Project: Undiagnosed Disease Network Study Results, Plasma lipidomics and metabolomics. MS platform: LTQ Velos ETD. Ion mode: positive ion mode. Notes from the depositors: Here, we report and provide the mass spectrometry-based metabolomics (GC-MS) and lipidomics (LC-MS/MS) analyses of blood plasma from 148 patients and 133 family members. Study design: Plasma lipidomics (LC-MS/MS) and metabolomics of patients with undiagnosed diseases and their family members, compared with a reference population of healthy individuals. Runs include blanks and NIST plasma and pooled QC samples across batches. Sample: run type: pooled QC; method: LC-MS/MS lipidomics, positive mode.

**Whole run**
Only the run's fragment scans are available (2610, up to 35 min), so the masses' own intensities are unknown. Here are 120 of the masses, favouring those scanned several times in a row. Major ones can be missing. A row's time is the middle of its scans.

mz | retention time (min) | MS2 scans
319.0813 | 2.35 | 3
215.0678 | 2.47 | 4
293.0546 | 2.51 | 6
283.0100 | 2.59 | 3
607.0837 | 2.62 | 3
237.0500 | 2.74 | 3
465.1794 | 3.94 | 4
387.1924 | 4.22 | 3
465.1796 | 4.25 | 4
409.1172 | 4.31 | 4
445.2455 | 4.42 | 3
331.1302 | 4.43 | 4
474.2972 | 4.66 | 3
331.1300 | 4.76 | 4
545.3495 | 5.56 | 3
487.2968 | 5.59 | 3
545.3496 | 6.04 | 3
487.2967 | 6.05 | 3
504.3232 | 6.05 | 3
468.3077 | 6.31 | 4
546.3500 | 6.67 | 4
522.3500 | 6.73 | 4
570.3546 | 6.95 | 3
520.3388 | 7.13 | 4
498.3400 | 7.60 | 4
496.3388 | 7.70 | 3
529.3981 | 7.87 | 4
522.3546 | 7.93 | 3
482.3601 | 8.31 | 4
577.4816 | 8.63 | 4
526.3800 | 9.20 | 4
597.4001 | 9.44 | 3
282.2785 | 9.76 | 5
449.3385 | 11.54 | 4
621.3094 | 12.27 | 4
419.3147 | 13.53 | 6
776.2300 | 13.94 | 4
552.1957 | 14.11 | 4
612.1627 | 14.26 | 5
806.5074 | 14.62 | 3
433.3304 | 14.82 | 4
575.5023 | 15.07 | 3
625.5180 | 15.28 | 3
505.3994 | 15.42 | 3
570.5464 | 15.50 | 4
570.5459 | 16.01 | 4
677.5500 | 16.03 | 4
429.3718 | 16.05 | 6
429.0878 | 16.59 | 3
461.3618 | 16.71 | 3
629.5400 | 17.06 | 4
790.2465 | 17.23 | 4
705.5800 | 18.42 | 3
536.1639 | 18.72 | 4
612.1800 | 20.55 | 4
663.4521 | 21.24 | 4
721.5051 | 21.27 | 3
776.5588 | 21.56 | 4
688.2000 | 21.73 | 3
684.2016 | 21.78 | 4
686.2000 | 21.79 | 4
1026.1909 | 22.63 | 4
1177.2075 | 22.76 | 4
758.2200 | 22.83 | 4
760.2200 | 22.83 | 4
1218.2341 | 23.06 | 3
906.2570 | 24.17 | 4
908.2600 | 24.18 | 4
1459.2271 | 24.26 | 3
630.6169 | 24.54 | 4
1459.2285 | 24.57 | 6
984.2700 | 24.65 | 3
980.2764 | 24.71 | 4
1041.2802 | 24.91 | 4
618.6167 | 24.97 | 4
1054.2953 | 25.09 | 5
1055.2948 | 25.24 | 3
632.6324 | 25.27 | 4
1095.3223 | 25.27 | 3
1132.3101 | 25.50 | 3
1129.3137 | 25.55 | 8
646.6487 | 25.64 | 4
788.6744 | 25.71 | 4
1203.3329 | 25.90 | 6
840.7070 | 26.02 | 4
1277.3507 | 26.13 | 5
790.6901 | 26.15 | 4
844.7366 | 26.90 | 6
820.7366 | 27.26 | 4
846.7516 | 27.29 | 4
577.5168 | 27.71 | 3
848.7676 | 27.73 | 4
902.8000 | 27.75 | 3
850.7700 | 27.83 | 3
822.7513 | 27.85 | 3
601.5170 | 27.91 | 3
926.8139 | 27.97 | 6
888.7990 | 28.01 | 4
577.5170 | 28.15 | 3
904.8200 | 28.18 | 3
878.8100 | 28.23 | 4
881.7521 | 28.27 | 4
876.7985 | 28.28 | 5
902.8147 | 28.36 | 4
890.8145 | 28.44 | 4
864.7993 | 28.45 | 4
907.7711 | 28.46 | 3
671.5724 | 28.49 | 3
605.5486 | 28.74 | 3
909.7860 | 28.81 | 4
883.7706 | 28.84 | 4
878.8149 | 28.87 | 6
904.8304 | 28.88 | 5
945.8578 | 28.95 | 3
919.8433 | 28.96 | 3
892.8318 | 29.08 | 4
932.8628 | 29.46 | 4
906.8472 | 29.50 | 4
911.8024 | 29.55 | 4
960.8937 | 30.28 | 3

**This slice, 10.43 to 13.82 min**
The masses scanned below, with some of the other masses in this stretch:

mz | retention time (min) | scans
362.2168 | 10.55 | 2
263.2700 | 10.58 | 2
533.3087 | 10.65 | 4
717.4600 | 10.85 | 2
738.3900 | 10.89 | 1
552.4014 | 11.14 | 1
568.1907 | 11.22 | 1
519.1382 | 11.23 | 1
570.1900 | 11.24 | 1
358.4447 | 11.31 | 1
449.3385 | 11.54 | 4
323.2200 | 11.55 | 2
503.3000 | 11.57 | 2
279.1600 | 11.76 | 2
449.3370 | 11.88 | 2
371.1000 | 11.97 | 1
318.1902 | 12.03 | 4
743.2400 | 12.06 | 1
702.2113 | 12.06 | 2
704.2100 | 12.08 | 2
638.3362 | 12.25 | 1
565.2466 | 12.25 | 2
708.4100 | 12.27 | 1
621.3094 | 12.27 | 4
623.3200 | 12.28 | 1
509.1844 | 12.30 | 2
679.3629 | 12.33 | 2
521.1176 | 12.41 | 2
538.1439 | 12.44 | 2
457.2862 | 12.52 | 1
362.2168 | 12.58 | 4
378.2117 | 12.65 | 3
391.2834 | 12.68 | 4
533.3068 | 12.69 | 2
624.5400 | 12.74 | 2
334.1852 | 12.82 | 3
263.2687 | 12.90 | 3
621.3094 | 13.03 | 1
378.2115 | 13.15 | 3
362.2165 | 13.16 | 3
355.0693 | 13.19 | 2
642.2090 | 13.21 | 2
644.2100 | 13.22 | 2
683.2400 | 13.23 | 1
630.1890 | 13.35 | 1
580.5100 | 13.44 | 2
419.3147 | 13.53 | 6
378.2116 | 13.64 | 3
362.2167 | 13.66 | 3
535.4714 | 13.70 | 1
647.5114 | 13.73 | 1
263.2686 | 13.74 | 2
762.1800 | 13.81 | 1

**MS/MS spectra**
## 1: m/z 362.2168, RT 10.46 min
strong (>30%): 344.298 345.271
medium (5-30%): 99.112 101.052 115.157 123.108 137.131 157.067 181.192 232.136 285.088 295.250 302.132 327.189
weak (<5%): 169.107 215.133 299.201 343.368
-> Composition C17H32NO7+; not identified further. A better scan would help confirm this.

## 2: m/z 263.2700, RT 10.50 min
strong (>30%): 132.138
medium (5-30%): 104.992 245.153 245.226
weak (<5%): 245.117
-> Tentative composition C14H35N2O2+.
Peaks: m/z 132.138 C7H18NO+

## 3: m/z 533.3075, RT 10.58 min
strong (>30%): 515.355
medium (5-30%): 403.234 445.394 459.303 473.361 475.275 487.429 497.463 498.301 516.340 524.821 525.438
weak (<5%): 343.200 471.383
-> Tentative composition C30H45O8+. A better scan would help confirm this. Some main peaks are unassigned, so the spectrum may be mixed.

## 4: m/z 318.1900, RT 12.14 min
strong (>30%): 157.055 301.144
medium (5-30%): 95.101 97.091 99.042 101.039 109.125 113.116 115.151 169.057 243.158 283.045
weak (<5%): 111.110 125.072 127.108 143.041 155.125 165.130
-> Composition C15H28NO6+; not identified further. A better scan would help confirm this. Some main peaks are unassigned, so the spectrum may be mixed.

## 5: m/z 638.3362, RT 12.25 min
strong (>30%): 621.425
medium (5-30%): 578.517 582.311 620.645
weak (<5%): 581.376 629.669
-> Tentative composition C33H54NO7P2+. Another ion of the same compound would help confirm this. Some main peaks are unassigned, so the spectrum may be mixed.

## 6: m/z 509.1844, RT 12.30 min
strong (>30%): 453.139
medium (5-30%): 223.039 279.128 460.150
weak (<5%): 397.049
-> Ranked ion formulas (unconfirmed): C26H29N4O5S+ 0.08. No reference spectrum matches.

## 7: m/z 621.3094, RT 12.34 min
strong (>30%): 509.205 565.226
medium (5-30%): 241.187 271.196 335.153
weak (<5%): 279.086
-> Composition C33H51O7P2+; not identified further. A better scan would help confirm this. Some main peaks are unassigned, so the spectrum may be mixed.

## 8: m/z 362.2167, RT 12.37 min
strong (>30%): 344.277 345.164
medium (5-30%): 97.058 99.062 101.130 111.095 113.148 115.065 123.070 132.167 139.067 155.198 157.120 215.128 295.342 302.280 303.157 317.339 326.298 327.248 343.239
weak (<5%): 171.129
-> Composition C17H32NO7+; not identified further. A better scan would help confirm this.

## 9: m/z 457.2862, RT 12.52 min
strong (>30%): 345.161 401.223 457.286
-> Ion C28H42O3P+, likely [M+H]+ of C28H41O3P; structure open.
Ranked candidates for C28H41O3P [M+H]+: 0.27 CC(C)(C)c1cc(C(C)(C)C)c2op(O)oc3c(C(C)(C)C)cc(C(C)(C)C)cc3c2c1 | 0.73 other
Peaks: m/z 457.286 precursor | m/z 401.223 C24H34O3P+ (loss of C4H8) | m/z 345.161 C20H26O3P+

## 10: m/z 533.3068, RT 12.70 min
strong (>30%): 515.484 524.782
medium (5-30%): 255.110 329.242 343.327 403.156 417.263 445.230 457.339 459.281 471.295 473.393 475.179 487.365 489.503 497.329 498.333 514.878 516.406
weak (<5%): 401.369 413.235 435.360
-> Tentative composition C30H45O8+. A better scan would help confirm this. Some main peaks are unassigned, so the spectrum may be mixed.

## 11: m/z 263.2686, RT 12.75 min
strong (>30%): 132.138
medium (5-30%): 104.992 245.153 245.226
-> Tentative composition C14H35N2O2+.
Peaks: m/z 132.138 C7H18NO+

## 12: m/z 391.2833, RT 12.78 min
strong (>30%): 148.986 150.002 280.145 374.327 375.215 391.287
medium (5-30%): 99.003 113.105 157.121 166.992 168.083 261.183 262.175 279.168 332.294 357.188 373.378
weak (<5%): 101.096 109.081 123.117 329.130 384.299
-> Fragments with one fitting formula: 123.117 C9H15+, 101.096 C6H13O+. Formula: undetermined. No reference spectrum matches.

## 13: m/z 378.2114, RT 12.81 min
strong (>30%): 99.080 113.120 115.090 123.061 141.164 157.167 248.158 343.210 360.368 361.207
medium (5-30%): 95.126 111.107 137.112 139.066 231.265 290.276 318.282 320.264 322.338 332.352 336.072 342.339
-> Tentative composition C17H32NO8+. A better scan would help confirm this.

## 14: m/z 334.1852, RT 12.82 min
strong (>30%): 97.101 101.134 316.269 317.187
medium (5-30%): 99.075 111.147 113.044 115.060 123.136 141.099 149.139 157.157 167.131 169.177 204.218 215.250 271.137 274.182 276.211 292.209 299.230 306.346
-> Fragments with one fitting formula: 149.139 C5H17N4O+, 97.101 C7H13+. Formula: undetermined. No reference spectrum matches.

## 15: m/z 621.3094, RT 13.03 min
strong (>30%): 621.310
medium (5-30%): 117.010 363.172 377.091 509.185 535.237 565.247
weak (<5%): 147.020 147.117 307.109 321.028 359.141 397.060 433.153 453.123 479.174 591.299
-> Ion C33H51O7P2+, likely [M+H]+ of C33H50O7P2; structure open. A better scan would help confirm this.
Ranked candidates for C33H50O7P2 [M+H]+: 0.29 CC(C)(C)c1ccc(OP2OCC3(CO2)COP(=O)(Oc2ccc(C(C)(C)C)cc2C(C)(C)C)OC3)c(C(C)(C)C)c1 | 0.03 CC(C)(C)c1ccc(OP2(=O)OCC3(CO2)COP(=O)(c2ccc(C(C)(C)C)cc2C(C)(C)C)OC3)c(C(C)(C)C)c1 (in silico) | 0.68 other
Peaks: m/z 621.310 precursor | m/z 591.299 C32H49O6P2+ (loss of CH2O) | m/z 565.247 C29H43O7P2+ (loss of C4H8) | m/z 535.237 C28H41O6P2+ (loss of C5H10O) | m/z 509.185 C25H35O7P2+ | m/z 479.174 C24H33O6P2+ | m/z 453.123 C21H27O7P2+ | m/z 433.153 C19H31O7P2+ | m/z 397.060 C17H19O7P2+ | m/z 377.091 C15H23O7P2+ | m/z 363.172 C20H28O4P+ | m/z 359.141 C20H24O4P+ | m/z 321.028 C11H15O7P2+ | m/z 307.109 C16H20O4P+ | m/z 147.117 C11H15+ | m/z 147.020 C5H8O3P+

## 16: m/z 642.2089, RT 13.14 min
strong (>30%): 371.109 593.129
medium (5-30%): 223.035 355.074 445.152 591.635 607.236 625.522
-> Reads as siloxane background ion. A better scan would help confirm this.

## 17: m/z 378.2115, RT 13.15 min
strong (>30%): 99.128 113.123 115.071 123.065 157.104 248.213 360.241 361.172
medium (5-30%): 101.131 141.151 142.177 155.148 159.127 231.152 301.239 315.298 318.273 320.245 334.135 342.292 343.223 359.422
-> Tentative composition C17H32NO8+. A better scan would help confirm this.

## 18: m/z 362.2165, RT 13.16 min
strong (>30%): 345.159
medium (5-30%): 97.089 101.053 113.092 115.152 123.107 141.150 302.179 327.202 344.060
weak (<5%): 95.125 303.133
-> Composition C17H32NO7+; not identified further. A better scan would help confirm this.

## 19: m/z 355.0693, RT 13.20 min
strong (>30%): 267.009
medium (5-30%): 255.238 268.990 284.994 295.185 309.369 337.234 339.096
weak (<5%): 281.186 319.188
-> Reads as siloxane background ion. A better scan would help confirm this.

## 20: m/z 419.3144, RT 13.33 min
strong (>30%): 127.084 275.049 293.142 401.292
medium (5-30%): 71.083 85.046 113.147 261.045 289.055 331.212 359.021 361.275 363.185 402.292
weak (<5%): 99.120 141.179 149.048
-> Tentative composition C26H43O4+. Some main peaks are unassigned, so the spectrum may be mixed.

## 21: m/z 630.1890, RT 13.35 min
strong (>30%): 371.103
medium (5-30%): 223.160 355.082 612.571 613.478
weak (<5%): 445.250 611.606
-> Reads as siloxane background ion. A better scan would help confirm this.

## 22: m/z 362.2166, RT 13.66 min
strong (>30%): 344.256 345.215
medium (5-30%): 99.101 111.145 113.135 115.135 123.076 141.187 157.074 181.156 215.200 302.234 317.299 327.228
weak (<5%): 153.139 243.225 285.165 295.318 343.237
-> Composition C17H32NO7+; not identified further. A better scan would help confirm this.
Peaks: m/z 215.200 C13H27O2+

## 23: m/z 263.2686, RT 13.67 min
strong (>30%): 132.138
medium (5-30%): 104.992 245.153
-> Tentative composition C14H35N2O2+.
Peaks: m/z 132.138 C7H18NO+

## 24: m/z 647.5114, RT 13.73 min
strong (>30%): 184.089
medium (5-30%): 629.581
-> Tentative composition C35H72N2O6P+.

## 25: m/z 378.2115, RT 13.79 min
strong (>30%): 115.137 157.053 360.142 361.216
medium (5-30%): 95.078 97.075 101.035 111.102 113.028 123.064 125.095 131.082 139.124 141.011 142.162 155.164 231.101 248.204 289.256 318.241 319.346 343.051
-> Tentative composition C17H32NO8+. A better scan would help confirm this. Some main peaks are unassigned, so the spectrum may be mixed.

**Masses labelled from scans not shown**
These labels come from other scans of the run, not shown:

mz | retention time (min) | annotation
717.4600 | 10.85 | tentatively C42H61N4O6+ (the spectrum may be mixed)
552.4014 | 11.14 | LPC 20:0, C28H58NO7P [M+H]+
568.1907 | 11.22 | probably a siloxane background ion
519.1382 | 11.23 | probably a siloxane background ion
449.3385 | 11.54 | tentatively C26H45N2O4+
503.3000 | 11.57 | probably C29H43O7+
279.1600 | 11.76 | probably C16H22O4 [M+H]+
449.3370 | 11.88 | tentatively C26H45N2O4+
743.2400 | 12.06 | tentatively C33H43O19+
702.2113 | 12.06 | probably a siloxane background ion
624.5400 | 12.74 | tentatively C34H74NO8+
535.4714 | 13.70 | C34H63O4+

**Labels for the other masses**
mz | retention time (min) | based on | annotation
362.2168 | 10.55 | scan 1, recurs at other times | probably C17H32NO7+ (perhaps background, or a peak's tail)
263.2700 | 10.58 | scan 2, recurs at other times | tentatively C14H35N2O2+ (perhaps background, or a peak's tail)
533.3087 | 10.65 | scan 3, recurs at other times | tentatively C30H45O8+ (the spectrum may be mixed) (perhaps background, or a peak's tail)
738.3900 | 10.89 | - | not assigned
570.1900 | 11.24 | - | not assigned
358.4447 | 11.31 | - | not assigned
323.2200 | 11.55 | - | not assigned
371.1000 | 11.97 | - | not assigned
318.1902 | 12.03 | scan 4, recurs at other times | probably C15H28NO6+ (the spectrum may be mixed) (perhaps background, or a peak's tail)
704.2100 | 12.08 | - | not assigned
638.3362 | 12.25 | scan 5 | tentatively C33H54NO7P2+ (the spectrum may be mixed)
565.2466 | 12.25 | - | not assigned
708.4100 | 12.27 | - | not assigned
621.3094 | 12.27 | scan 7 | probably C33H51O7P2+ (the spectrum may be mixed)
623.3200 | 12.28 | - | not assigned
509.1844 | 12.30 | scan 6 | not assigned
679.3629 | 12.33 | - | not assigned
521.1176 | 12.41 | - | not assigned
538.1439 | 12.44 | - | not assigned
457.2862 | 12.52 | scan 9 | probably C28H41O3P [M+H]+
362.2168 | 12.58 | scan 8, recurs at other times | probably C17H32NO7+ (perhaps background, or a peak's tail)
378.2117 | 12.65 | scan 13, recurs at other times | tentatively C17H32NO8+ (perhaps background, or a peak's tail)
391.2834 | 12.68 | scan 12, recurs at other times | not assigned (perhaps background, or a peak's tail)
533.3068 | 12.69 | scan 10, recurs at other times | tentatively C30H45O8+ (the spectrum may be mixed) (perhaps background, or a peak's tail)
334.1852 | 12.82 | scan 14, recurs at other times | not assigned (perhaps background, or a peak's tail)
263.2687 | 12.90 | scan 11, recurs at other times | tentatively C14H35N2O2+ (perhaps background, or a peak's tail)
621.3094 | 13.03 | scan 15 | probably C33H50O7P2 [M+H]+
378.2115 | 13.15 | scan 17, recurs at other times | tentatively C17H32NO8+ (perhaps background, or a peak's tail)
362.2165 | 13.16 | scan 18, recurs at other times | probably C17H32NO7+ (perhaps background, or a peak's tail)
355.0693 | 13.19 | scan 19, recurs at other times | probably a siloxane background ion (perhaps background, or a peak's tail)
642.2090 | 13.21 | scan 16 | probably a siloxane background ion
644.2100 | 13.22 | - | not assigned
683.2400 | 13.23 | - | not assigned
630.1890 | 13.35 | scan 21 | probably a siloxane background ion
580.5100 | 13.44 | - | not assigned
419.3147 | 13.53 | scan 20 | tentatively C26H43O4+ (the spectrum may be mixed)
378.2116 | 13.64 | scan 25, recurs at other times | tentatively C17H32NO8+ (the spectrum may be mixed) (perhaps background, or a peak's tail)
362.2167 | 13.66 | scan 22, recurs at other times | probably C17H32NO7+ (perhaps background, or a peak's tail)
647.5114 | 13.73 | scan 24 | tentatively C35H72N2O6P+
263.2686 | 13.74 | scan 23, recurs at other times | tentatively C14H35N2O2+ (perhaps background, or a peak's tail)
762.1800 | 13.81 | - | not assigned